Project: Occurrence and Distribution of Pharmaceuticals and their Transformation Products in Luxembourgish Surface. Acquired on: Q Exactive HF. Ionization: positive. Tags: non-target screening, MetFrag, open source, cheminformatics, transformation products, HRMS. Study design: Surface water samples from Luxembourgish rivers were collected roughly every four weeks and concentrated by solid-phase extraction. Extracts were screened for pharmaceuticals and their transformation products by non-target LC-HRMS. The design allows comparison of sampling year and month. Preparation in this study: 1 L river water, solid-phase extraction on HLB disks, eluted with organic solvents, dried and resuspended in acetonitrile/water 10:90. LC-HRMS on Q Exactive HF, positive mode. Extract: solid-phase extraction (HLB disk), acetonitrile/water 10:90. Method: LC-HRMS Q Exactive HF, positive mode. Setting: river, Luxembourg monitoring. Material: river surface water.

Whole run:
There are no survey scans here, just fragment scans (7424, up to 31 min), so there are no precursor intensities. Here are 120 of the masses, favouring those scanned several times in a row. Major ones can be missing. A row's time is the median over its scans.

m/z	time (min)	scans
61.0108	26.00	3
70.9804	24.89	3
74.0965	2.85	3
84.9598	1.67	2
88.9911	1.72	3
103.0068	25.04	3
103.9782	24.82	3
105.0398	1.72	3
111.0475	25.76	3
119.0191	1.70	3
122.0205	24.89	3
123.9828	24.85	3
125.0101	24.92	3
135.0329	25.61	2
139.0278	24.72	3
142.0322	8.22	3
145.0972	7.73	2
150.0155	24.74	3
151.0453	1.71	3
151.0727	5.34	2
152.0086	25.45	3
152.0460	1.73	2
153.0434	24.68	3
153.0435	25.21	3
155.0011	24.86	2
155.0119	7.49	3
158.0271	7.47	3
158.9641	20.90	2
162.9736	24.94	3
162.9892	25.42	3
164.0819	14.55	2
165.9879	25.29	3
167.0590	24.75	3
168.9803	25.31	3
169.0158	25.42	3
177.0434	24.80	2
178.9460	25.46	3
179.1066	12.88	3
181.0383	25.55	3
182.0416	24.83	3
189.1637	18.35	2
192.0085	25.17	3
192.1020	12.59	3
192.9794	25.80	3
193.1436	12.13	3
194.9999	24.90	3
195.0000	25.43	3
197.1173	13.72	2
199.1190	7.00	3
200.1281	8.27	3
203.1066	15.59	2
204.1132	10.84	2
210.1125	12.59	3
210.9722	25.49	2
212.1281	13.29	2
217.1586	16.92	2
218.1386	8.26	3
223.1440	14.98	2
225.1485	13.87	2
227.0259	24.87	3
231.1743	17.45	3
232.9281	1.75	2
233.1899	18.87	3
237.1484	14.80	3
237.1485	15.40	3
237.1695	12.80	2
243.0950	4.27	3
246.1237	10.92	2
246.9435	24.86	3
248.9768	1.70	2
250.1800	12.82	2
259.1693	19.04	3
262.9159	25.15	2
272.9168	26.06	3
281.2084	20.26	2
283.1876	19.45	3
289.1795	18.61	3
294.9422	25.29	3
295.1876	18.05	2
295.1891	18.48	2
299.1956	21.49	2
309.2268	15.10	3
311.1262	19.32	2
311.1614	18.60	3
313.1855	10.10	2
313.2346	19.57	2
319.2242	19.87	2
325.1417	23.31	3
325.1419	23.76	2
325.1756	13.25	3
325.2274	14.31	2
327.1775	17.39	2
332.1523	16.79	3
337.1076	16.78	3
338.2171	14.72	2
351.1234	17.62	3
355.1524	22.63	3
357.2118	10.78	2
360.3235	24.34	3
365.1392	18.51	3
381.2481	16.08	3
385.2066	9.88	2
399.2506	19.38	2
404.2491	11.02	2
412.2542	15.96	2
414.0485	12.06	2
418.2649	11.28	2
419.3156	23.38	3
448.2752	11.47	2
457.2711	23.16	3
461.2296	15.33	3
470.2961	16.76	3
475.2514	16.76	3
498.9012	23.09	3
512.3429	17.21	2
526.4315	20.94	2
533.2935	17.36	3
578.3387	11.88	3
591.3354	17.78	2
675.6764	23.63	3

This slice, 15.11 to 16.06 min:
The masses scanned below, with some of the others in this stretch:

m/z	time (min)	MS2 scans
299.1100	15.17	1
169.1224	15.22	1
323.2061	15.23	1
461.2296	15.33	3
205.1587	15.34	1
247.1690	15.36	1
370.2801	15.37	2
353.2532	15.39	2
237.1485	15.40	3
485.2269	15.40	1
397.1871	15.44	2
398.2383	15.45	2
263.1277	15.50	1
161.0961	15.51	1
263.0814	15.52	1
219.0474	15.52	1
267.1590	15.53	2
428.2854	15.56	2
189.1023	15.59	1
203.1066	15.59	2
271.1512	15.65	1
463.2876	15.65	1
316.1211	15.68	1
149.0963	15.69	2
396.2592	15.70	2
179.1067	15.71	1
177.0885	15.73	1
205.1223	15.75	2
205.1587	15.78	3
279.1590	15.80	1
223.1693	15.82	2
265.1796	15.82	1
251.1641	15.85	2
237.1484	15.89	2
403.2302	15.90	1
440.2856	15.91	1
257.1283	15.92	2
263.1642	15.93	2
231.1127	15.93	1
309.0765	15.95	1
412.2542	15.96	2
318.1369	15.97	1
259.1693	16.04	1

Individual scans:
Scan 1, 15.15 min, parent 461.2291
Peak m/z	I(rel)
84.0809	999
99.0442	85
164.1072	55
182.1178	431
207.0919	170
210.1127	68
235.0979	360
Ion formula C25H29N6O3+; adduct and structure open. (p = 0.96).
Assigned peaks:
m/z 235.0979 C14H11N4+
m/z 210.1127 C11H16NO3+
m/z 207.0919 C14H11N2+
m/z 182.1178 C10H16NO2+
m/z 164.1072 C10H14NO+
m/z 99.0442 C5H7O2+
m/z 84.0809 C5H10N+

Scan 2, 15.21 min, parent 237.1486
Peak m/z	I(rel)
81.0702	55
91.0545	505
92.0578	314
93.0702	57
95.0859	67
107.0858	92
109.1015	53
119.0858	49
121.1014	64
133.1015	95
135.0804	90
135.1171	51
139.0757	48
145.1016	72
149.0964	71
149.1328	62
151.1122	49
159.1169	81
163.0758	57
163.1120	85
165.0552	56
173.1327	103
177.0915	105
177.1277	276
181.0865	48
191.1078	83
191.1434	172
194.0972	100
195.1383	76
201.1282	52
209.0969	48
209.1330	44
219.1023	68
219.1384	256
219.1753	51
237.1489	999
Ion formula C14H21O3+; adduct and structure open. (p = 1.00).
Assigned peaks:
m/z 237.1489 precursor
m/z 219.1384 C14H19O2+ (H2O lost)
m/z 201.1282 C14H17O+ (2 H2O lost)
m/z 195.1383 C12H19O2+ (C2H2O lost)
m/z 191.1434 C13H19O+ (CH2O2 lost)
m/z 191.1078 C12H15O2+ (C2H6O lost)
m/z 181.0865 C10H13O3+ (C4H8 lost)
m/z 177.1277 C12H17O+ (C2H4O2 lost)
m/z 177.0915 C11H13O2+ (C3H8O lost)
m/z 173.1327 C13H17+ (CH2O2 + H2O lost)
m/z 165.0552 C9H9O3+ (C5H12 lost)
m/z 163.1120 C11H15O+ (C3H6O2 lost)
m/z 163.0758 C10H11O2+ (C4H10O lost)
m/z 159.1169 C12H15+ (C2H6O3 lost)
m/z 151.1122 C10H15O+ (C4H6O2 lost)
m/z 149.1328 C11H17+ (C3H4O3 lost)
m/z 149.0964 C10H13O+ (C4H8O2 lost)
m/z 145.1016 C11H13+ (C3H8O3 lost)
m/z 139.0757 C8H11O2+ (C6H10O lost)
m/z 135.1171 C10H15+
m/z 135.0804 C9H11O+
m/z 133.1015 C10H13+
m/z 121.1014 C9H13+
m/z 119.0858 C9H11+
m/z 109.1015 C8H13+
m/z 107.0858 C8H11+
m/z 95.0859 C7H11+
m/z 93.0702 C7H9+
m/z 91.0545 C7H7+
m/z 81.0702 C6H9+

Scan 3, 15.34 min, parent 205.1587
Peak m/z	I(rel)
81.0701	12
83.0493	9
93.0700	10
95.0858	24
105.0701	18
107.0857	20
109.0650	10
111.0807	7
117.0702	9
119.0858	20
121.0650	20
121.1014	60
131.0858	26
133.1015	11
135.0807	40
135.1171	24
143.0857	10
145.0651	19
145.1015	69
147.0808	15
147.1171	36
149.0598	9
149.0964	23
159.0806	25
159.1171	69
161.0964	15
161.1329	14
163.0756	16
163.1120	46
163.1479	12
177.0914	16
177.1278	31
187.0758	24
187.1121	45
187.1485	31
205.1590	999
Ion formula C14H21O+; adduct and structure open. (p = 1.00).
Assigned peaks:
m/z 205.1590 precursor
m/z 187.1485 C14H19+ (H2O lost)
m/z 177.1278 C12H17O+ (C2H4 lost)
m/z 163.1479 C12H19+ (C2H2O lost)
m/z 163.1120 C11H15O+ (C3H6 lost)
m/z 161.1329 C12H17+ (C2H4O lost)
m/z 161.0964 C11H13O+ (C3H8 lost)
m/z 159.1171 C12H15+ (C2H6O lost)
m/z 149.0964 C10H13O+ (C4H8 lost)
m/z 147.1171 C11H15+ (C3H6O lost)
m/z 147.0808 C10H11O+ (C4H10 lost)
m/z 145.1015 C11H13+ (C3H8O lost)
m/z 143.0857 C11H11+
m/z 135.1171 C10H15+ (C4H6O lost)
m/z 135.0807 C9H11O+ (C5H10 lost)
m/z 133.1015 C10H13+ (C4H8O lost)
m/z 131.0858 C10H11+ (C4H10O lost)
m/z 121.1014 C9H13+ (C5H8O lost)
m/z 121.0650 C8H9O+ (C6H12 lost)
m/z 119.0858 C9H11+ (C5H10O lost)
m/z 117.0702 C9H9+ (C5H12O lost)
m/z 111.0807 C7H11O+ (C7H10 lost)
m/z 109.0650 C7H9O+ (C7H12 lost)
m/z 107.0857 C8H11+ (C6H10O lost)
m/z 105.0701 C8H9+
m/z 95.0858 C7H11+
m/z 93.0700 C7H9+
m/z 83.0493 C5H7O+
m/z 81.0701 C6H9+

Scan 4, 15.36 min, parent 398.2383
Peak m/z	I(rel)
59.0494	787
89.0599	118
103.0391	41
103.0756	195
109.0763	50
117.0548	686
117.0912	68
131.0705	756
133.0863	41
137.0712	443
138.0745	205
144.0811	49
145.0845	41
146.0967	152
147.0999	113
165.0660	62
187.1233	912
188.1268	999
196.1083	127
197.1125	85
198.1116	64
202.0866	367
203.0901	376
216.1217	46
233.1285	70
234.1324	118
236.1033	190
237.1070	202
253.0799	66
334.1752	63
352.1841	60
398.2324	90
Ion formula C17H36NO9+; adduct and structure open. A better scan would help confirm this.

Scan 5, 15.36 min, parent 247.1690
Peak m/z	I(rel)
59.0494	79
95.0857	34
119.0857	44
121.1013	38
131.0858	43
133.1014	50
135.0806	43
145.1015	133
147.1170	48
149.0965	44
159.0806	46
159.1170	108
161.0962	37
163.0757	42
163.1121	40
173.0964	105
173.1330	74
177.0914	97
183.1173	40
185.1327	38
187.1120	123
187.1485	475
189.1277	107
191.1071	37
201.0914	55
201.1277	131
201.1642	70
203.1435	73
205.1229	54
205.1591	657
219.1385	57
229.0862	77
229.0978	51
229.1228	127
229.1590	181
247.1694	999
Ion formula C16H23O2+; adduct and structure open. (p = 1.00).
Assigned peaks:
m/z 247.1694 precursor
m/z 229.1590 C16H21O+ (H2O lost)
m/z 219.1385 C14H19O2+ (C2H4 lost)
m/z 205.1591 C14H21O+ (C2H2O lost)
m/z 205.1229 C13H17O2+ (C3H6 lost)
m/z 203.1435 C14H19O+ (C2H4O lost)
m/z 201.1642 C15H21+ (CH2O2 lost)
m/z 201.1277 C14H17O+ (C2H6O lost)
m/z 191.1071 C12H15O2+ (C4H8 lost)
m/z 189.1277 C13H17O+ (C3H6O lost)
m/z 187.1485 C14H19+ (C2H4O2 lost)
m/z 187.1120 C13H15O+ (C3H8O lost)
m/z 185.1327 C14H17+ (C2H6O2 lost)
m/z 183.1173 C14H15+
m/z 177.0914 C11H13O2+ (C5H10 lost)
m/z 173.1330 C13H17+ (C3H6O2 lost)
m/z 173.0964 C12H13O+ (C4H10O lost)
m/z 163.1121 C11H15O+ (C5H8O lost)
m/z 163.0757 C10H11O2+ (C6H12 lost)
m/z 161.0962 C11H13O+ (C5H10O lost)
m/z 159.1170 C12H15+ (C4H8O2 lost)
m/z 159.0806 C11H11O+ (C5H12O lost)
m/z 149.0965 C10H13O+ (C6H10O lost)
m/z 147.1170 C11H15+
m/z 145.1015 C11H13+
m/z 135.0806 C9H11O+
m/z 133.1014 C10H13+
m/z 131.0858 C10H11+
m/z 121.1013 C9H13+
m/z 119.0857 C9H11+
m/z 95.0857 C7H11+
m/z 59.0494 C3H7O+

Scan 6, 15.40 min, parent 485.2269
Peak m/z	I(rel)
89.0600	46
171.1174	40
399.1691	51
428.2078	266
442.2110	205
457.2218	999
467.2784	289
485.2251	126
Best ion formula, uncertain: C25H30N6NaO3+.

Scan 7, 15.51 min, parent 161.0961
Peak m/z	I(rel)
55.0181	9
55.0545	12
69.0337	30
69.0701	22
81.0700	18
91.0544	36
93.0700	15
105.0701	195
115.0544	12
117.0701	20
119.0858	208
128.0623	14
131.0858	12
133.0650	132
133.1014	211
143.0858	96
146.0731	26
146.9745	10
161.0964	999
Ion formula C11H13O+; adduct and structure open. (p = 0.99).
Assigned peaks:
m/z 161.0964 precursor
m/z 146.0731 C10H10O+•
m/z 143.0858 C11H11+ (H2O lost)
m/z 133.1014 C10H13+ (CO lost)
m/z 133.0650 C9H9O+ (C2H4 lost)
m/z 131.0858 C10H11+ (CH2O lost)
m/z 119.0858 C9H11+ (C2H2O lost)
m/z 117.0701 C9H9+ (C2H4O lost)
m/z 115.0544 C9H7+ (C2H6O lost)
m/z 105.0701 C8H9+ (C3H4O lost)
m/z 93.0700 C7H9+ (C4H4O lost)
m/z 91.0544 C7H7+ (C4H6O lost)
m/z 81.0700 C6H9+ (C5H4O lost)
m/z 69.0701 C5H9+ (C6H4O lost)
m/z 69.0337 C4H5O+ (C7H8 lost)
m/z 55.0545 C4H7+
m/z 55.0181 C3H3O+

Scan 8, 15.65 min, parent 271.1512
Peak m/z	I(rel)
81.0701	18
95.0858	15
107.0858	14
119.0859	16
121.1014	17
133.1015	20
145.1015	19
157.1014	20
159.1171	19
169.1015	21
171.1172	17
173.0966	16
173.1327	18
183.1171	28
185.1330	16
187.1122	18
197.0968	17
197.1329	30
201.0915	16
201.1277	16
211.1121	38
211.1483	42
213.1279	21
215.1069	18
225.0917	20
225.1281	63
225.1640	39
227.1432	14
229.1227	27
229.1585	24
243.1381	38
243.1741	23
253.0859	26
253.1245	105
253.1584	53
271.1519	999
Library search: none. No confident formula. By mass alone: 173.1327 C13H17+, 171.1172 C13H15+, 169.1015 C13H13+, 159.1171 C12H15+, 157.1014 C12H13+, 145.1015 C11H13+, 133.1015 C10H13+, 121.1014 C9H13+, 119.0859 C9H11+, 107.0858 C8H11+, 95.0858 C7H11+, 81.0701 C6H9+.

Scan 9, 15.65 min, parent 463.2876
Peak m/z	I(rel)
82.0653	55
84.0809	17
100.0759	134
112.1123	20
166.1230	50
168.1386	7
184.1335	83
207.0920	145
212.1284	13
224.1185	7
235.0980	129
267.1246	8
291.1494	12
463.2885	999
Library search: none. No confident formula. By mass alone: 166.1230 C10H16NO+, 112.1123 C7H14N+, 100.0759 C5H10NO+, 84.0809 C5H10N+, 82.0653 C5H8N+.

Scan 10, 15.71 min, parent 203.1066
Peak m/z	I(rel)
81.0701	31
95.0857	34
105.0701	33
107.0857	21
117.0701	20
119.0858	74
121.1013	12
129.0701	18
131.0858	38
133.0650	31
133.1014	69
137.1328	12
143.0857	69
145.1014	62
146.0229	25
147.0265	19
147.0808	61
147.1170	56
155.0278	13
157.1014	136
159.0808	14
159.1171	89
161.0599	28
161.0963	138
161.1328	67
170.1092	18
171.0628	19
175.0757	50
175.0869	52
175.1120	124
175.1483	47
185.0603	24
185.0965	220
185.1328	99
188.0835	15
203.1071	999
Ion formula C13H15O2+; adduct and structure open. (p = 0.98).
Assigned peaks:
m/z 203.1071 precursor
m/z 185.0965 C13H13O+ (H2O lost)
m/z 175.1120 C12H15O+ (CO lost)
m/z 175.0757 C11H11O2+ (C2H4 lost)
m/z 161.0963 C11H13O+ (C2H2O lost)
m/z 161.0599 C10H9O2+ (C3H6 lost)
m/z 159.1171 C12H15+ (CO2 lost)
m/z 159.0808 C11H11O+ (C2H4O lost)
m/z 157.1014 C12H13+ (CH2O2 lost)
m/z 147.1170 C11H15+ (C2O2 lost)
m/z 147.0808 C10H11O+ (C3H4O lost)
m/z 145.1014 C11H13+ (C2H2O2 lost)
m/z 143.0857 C11H11+ (C2H4O2 lost)
m/z 133.1014 C10H13+ (C3H2O2 lost)
m/z 133.0650 C9H9O+ (C4H6O lost)
m/z 131.0858 C10H11+ (C3H4O2 lost)
m/z 129.0701 C10H9+ (C3H6O2 lost)
m/z 121.1013 C9H13+ (C4H2O2 lost)
m/z 119.0858 C9H11+ (C4H4O2 lost)
m/z 117.0701 C9H9+ (C4H6O2 lost)
m/z 107.0857 C8H11+ (C5H4O2 lost)
m/z 105.0701 C8H9+ (C5H6O2 lost)
m/z 95.0857 C7H11+
m/z 81.0701 C6H9+

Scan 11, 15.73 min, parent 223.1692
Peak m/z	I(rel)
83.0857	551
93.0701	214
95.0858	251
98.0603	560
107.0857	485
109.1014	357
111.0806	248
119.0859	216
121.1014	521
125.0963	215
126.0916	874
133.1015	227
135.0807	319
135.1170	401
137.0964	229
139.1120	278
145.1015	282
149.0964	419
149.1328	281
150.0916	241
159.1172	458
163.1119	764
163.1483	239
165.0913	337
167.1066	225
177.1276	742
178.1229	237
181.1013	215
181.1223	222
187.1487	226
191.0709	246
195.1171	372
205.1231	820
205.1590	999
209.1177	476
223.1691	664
Likely formula C14H22O2 ([M+H]+, ion C14H23O2+). (p = 0.80).
Assigned peaks:
m/z 223.1691 precursor
m/z 205.1590 C14H21O+ (H2O lost)
m/z 187.1487 C14H19+ (2 H2O lost)
m/z 181.1223 C11H17O2+ (C3H6 lost)
m/z 177.1276 C12H17O+ (C2H6O lost)
m/z 167.1066 C10H15O2+ (C4H8 lost)
m/z 165.0913 C10H13O2+ (C4H10 lost)
m/z 163.1483 C12H19+ (C2H4O2 lost)
m/z 163.1119 C11H15O+ (C3H8O lost)
m/z 159.1172 C12H15+
m/z 149.1328 C11H17+ (C3H6O2 lost)
m/z 149.0964 C10H13O+ (C4H10O lost)
m/z 145.1015 C11H13+
m/z 139.1120 C9H15O+ (C5H8O lost)
m/z 137.0964 C9H13O+ (C5H10O lost)
m/z 135.1170 C10H15+ (C4H8O2 lost)
m/z 135.0807 C9H11O+ (C5H12O lost)
m/z 133.1015 C10H13+ (C4H10O2 lost)
m/z 125.0963 C8H13O+ (C6H10O lost)
m/z 121.1014 C9H13+
m/z 119.0859 C9H11+
m/z 111.0806 C7H11O+
m/z 109.1014 C8H13+
m/z 107.0857 C8H11+
m/z 95.0858 C7H11+
m/z 93.0701 C7H9+
m/z 83.0857 C6H11+

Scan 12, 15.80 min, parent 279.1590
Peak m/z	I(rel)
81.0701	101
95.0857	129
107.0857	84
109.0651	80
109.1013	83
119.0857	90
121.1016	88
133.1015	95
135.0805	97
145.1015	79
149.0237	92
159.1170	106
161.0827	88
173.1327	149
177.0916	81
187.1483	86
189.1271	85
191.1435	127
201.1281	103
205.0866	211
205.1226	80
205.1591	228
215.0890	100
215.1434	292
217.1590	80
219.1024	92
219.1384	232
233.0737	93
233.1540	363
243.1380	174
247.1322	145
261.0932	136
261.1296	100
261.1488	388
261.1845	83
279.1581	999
Likely formula C16H22O4 ([M+H]+, ion C16H23O4+). (p = 0.84).
Assigned peaks:
m/z 279.1581 precursor
m/z 261.1488 C16H21O3+ (H2O lost)
m/z 247.1322 C15H19O3+ (CH4O lost)
m/z 243.1380 C16H19O2+ (2 H2O lost)
m/z 233.1540 C15H21O2+ (CH2O2 lost)
m/z 219.1384 C14H19O2+ (C2H4O2 lost)
m/z 219.1024 C13H15O3+ (C3H8O lost)
m/z 217.1590 C15H21O+ (CH2O3 lost)
m/z 215.1434 C15H19O+ (CH2O2 + H2O lost)
m/z 205.1591 C14H21O+ (C2H2O3 lost)
m/z 205.1226 C13H17O2+ (C3H6O2 lost)
m/z 205.0866 C12H13O3+ (C4H10O lost)
m/z 201.1281 C14H17O+ (C2H6O3 lost)
m/z 191.1435 C13H19O+ (C3H4O3 lost)
m/z 189.1271 C13H17O+ (C3H6O3 lost)
m/z 187.1483 C14H19+ (C2H4O4 lost)
m/z 177.0916 C11H13O2+
m/z 173.1327 C13H17+
m/z 159.1170 C12H15+
m/z 149.0237 C8H5O3+
m/z 145.1015 C11H13+
m/z 135.0805 C9H11O+
m/z 133.1015 C10H13+
m/z 121.1016 C9H13+
m/z 119.0857 C9H11+
m/z 109.1013 C8H13+
m/z 109.0651 C7H9O+
m/z 107.0857 C8H11+
m/z 95.0857 C7H11+
m/z 81.0701 C6H9+

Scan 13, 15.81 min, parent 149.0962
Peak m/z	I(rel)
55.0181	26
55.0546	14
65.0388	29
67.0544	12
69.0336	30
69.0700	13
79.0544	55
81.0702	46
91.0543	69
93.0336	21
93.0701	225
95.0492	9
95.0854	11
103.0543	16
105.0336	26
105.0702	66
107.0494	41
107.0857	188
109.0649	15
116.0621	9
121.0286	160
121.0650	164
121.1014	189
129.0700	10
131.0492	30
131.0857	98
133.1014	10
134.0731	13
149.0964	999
Ion formula C10H13O+; adduct and structure open. (p = 1.00).
Assigned peaks:
m/z 149.0964 precursor
m/z 131.0857 C10H11+ (H2O lost)
m/z 121.1014 C9H13+ (CO lost)
m/z 121.0650 C8H9O+ (C2H4 lost)
m/z 109.0649 C7H9O+ (C3H4 lost)
m/z 107.0857 C8H11+ (C2H2O lost)
m/z 107.0494 C7H7O+ (C3H6 lost)
m/z 105.0702 C8H9+ (C2H4O lost)
m/z 105.0336 C7H5O+ (C3H8 lost)
m/z 103.0543 C8H7+ (C2H6O lost)
m/z 95.0854 C7H11+ (C3H2O lost)
m/z 95.0492 C6H7O+ (C4H6 lost)
m/z 93.0701 C7H9+ (C3H4O lost)
m/z 93.0336 C6H5O+ (C4H8 lost)
m/z 91.0543 C7H7+ (C3H6O lost)
m/z 81.0702 C6H9+ (C4H4O lost)
m/z 79.0544 C6H7+ (C4H6O lost)
m/z 69.0700 C5H9+ (C5H4O lost)
m/z 69.0336 C4H5O+ (C6H8 lost)
m/z 67.0544 C5H7+ (C5H6O lost)
m/z 65.0388 C5H5+ (C5H8O lost)
m/z 55.0546 C4H7+ (C6H6O lost)
m/z 55.0181 C3H3O+ (C7H10 lost)

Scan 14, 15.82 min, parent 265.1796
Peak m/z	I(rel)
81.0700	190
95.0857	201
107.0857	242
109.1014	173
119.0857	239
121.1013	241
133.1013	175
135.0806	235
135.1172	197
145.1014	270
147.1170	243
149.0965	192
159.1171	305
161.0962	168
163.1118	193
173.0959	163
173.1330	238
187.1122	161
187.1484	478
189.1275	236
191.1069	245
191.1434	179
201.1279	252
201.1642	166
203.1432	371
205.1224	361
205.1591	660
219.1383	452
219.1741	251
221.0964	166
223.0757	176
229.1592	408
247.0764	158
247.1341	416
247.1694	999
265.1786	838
Ion formula C16H25O3+; adduct and structure open. (p = 0.99).
Assigned peaks:
m/z 265.1786 precursor
m/z 247.1694 C16H23O2+ (H2O lost)
m/z 229.1592 C16H21O+ (2 H2O lost)
m/z 219.1741 C15H23O+ (CH2O2 lost)
m/z 219.1383 C14H19O2+ (C2H6O lost)
m/z 205.1591 C14H21O+ (C2H4O2 lost)
m/z 205.1224 C13H17O2+ (C3H8O lost)
m/z 203.1432 C14H19O+ (C2H6O2 lost)
m/z 201.1642 C15H21+ (CH2O2 + H2O lost)
m/z 201.1279 C14H17O+
m/z 191.1434 C13H19O+ (C3H6O2 lost)
m/z 191.1069 C12H15O2+ (C4H10O lost)
m/z 189.1275 C13H17O+ (C3H8O2 lost)
m/z 187.1484 C14H19+ (C2H6O3 lost)
m/z 187.1122 C13H15O+
m/z 173.1330 C13H17+ (C3H8O3 lost)
m/z 163.1118 C11H15O+
m/z 161.0962 C11H13O+
m/z 159.1171 C12H15+
m/z 149.0965 C10H13O+
m/z 147.1170 C11H15+
m/z 145.1014 C11H13+
m/z 135.1172 C10H15+
m/z 135.0806 C9H11O+
m/z 133.1013 C10H13+
m/z 121.1013 C9H13+
m/z 119.0857 C9H11+
m/z 109.1014 C8H13+
m/z 107.0857 C8H11+
m/z 95.0857 C7H11+
m/z 81.0700 C6H9+

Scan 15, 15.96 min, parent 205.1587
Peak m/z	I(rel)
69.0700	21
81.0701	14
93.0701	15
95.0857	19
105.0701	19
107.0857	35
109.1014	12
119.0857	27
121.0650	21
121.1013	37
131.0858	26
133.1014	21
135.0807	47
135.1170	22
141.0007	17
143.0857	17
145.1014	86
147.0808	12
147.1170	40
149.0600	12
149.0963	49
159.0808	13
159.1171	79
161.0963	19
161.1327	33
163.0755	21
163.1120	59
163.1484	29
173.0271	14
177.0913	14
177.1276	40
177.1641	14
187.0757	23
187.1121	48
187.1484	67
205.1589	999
Ion formula C14H21O+; adduct and structure open. (p = 1.00).
Assigned peaks:
m/z 205.1589 precursor
m/z 187.1484 C14H19+ (H2O lost)
m/z 177.1641 C13H21+ (CO lost)
m/z 177.1276 C12H17O+ (C2H4 lost)
m/z 163.1484 C12H19+ (C2H2O lost)
m/z 163.1120 C11H15O+ (C3H6 lost)
m/z 161.1327 C12H17+ (C2H4O lost)
m/z 161.0963 C11H13O+ (C3H8 lost)
m/z 159.1171 C12H15+ (C2H6O lost)
m/z 149.0963 C10H13O+ (C4H8 lost)
m/z 147.1170 C11H15+ (C3H6O lost)
m/z 147.0808 C10H11O+ (C4H10 lost)
m/z 145.1014 C11H13+ (C3H8O lost)
m/z 143.0857 C11H11+
m/z 135.1170 C10H15+ (C4H6O lost)
m/z 135.0807 C9H11O+ (C5H10 lost)
m/z 133.1014 C10H13+ (C4H8O lost)
m/z 131.0858 C10H11+ (C4H10O lost)
m/z 121.1013 C9H13+ (C5H8O lost)
m/z 121.0650 C8H9O+ (C6H12 lost)
m/z 119.0857 C9H11+ (C5H10O lost)
m/z 109.1014 C8H13+ (C6H8O lost)
m/z 107.0857 C8H11+ (C6H10O lost)
m/z 105.0701 C8H9+
m/z 95.0857 C7H11+
m/z 93.0701 C7H9+
m/z 81.0701 C6H9+
m/z 69.0700 C5H9+

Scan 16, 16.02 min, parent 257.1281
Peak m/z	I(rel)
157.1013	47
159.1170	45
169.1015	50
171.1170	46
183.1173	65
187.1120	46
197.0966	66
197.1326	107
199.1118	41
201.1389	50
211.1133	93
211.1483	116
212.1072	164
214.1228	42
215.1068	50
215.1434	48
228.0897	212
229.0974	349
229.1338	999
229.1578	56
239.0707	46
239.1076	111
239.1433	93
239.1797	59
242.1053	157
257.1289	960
Ion formula C15H17N2O2+; adduct and structure open. (p = 1.00).
Assigned peaks:
m/z 257.1289 precursor
m/z 242.1053 C14H14N2O2+•
m/z 229.1338 C14H17N2O+ (CO lost)
m/z 229.0974 C13H13N2O2+ (C2H4 lost)
m/z 228.0897 C13H12N2O2+•
m/z 215.1068 C14H15O2+ (CH2N2 lost)
m/z 214.1228 C14H16NO+ (HNCO lost)
m/z 212.1072 C14H14NO+ (CH3NO lost)
m/z 201.1389 C13H17N2+ (C2O2 lost)
m/z 199.1118 C14H15O+ (CH2N2O lost)
m/z 197.0966 C14H13O+ (CH4N2O lost)
m/z 187.1120 C13H15O+ (C2H2N2O lost)
m/z 183.1173 C14H15+ (CH2N2O2 lost)
m/z 171.1170 C13H15+ (C2H2N2O2 lost)
m/z 169.1015 C13H13+ (C2H4N2O2 lost)
m/z 159.1170 C12H15+ (C3H2N2O2 lost)
m/z 157.1013 C12H13+

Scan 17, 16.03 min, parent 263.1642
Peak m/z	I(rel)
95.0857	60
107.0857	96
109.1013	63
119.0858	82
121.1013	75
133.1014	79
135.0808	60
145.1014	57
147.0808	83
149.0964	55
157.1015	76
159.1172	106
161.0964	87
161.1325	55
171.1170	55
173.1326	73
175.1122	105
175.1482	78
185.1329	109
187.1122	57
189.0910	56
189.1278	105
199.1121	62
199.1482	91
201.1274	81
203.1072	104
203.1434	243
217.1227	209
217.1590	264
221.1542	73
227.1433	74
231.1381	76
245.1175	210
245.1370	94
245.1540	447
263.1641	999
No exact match. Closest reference: parthenolide, C=C1C(=O)OC2C1CCC(C)=CCCC1(C)OC21 ([M+H]+ 249.1485), shifted by +14.0157 (+CH2). Likely C16H22O3, observed as [M+H]+. The link is tentative.
Assigned peaks:
m/z 263.1641 precursor
m/z 245.1540 C16H21O2+ (H2O lost)
m/z 231.1381 C15H19O2+ (CH4O lost)
m/z 227.1433 C16H19O+ (2 H2O lost)
m/z 217.1590 C15H21O+ (CH2O2 lost)
m/z 217.1227 C14H17O2+ (C2H6O lost)
m/z 203.1434 C14H19O+ (C2H4O2 lost)
m/z 203.1072 C13H15O2+ (C3H8O lost)
m/z 199.1482 C15H19+ (CH2O2 + H2O lost)
m/z 189.1278 C13H17O+ (C3H6O2 lost)
m/z 189.0910 C12H13O2+ (C4H10O lost)
m/z 187.1122 C13H15O+ (C3H8O2 lost)
m/z 185.1329 C14H17+ (C2H6O3 lost)
m/z 175.1482 C13H19+ (C3H4O3 lost)
m/z 175.1122 C12H15O+ (C4H8O2 lost)
m/z 173.1326 C13H17+ (C3H6O3 lost)
m/z 171.1170 C13H15+ (C3H8O3 lost)
m/z 161.1325 C12H17+
m/z 161.0964 C11H13O+
m/z 159.1172 C12H15+
m/z 157.1015 C12H13+
m/z 147.0808 C10H11O+
m/z 145.1014 C11H13+
m/z 135.0808 C9H11O+
m/z 133.1014 C10H13+
m/z 121.1013 C9H13+
m/z 119.0858 C9H11+
m/z 109.1013 C8H13+
m/z 107.0857 C8H11+
m/z 95.0857 C7H11+

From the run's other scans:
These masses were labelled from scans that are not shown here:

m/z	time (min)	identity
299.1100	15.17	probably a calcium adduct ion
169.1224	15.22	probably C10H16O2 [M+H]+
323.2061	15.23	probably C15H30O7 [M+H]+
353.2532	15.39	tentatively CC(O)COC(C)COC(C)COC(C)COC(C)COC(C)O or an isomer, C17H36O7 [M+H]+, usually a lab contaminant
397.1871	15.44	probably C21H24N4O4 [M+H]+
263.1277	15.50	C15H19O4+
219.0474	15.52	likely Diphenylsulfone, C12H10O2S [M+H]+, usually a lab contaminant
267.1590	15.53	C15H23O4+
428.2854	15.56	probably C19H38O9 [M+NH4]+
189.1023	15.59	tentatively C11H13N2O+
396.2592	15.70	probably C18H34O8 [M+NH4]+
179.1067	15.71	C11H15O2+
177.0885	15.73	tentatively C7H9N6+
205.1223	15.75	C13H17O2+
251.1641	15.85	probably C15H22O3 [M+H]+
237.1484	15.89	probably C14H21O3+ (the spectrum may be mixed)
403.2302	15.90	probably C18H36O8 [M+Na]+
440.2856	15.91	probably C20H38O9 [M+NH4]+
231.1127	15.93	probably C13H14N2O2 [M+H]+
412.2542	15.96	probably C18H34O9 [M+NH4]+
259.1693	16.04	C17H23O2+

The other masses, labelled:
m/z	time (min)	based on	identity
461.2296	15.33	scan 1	C25H29N6O3+
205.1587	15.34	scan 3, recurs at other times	C14H21O+ (perhaps background, or a peak's tail)
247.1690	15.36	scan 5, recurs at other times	C16H23O2+ (perhaps background, or a peak's tail)
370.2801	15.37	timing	probably [M+NH4]+ of the molecule that gives 353.2532 (tentatively CC(O)COC(C)COC(C)COC(C)COC(C)COC(C)O or an isomer), usually a lab contaminant
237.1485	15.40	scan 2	C14H21O3+
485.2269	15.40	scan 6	tentatively C25H30N6NaO3+
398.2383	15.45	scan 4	probably C17H36NO9+
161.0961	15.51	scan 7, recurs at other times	C11H13O+ (perhaps background, or a peak's tail)
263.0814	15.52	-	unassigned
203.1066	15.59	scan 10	C13H15O2+
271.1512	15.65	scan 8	unassigned
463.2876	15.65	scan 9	unassigned
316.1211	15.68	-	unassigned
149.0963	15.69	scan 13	C10H13O+
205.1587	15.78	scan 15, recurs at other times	C14H21O+ (perhaps background, or a peak's tail)
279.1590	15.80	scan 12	probably C16H22O4 [M+H]+
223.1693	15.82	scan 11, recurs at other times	probably C14H22O2 [M+H]+ (perhaps background, or a peak's tail)
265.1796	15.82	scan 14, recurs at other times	C16H25O3+ (perhaps background, or a peak's tail)
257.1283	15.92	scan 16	C15H17N2O2+
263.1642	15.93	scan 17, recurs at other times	probably C16H22O3 [M+H]+ (perhaps background, or a peak's tail)
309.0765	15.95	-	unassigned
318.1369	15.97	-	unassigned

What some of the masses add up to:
- At 15.39 min, 2 masses probably come from one molecule, tentatively CC(O)COC(C)COC(C)COC(C)COC(C)COC(C)O or an isomer (C17H36O7), usually a lab contaminant: 353.2532 [M+H]+ and 370.2801 [M+NH4]+.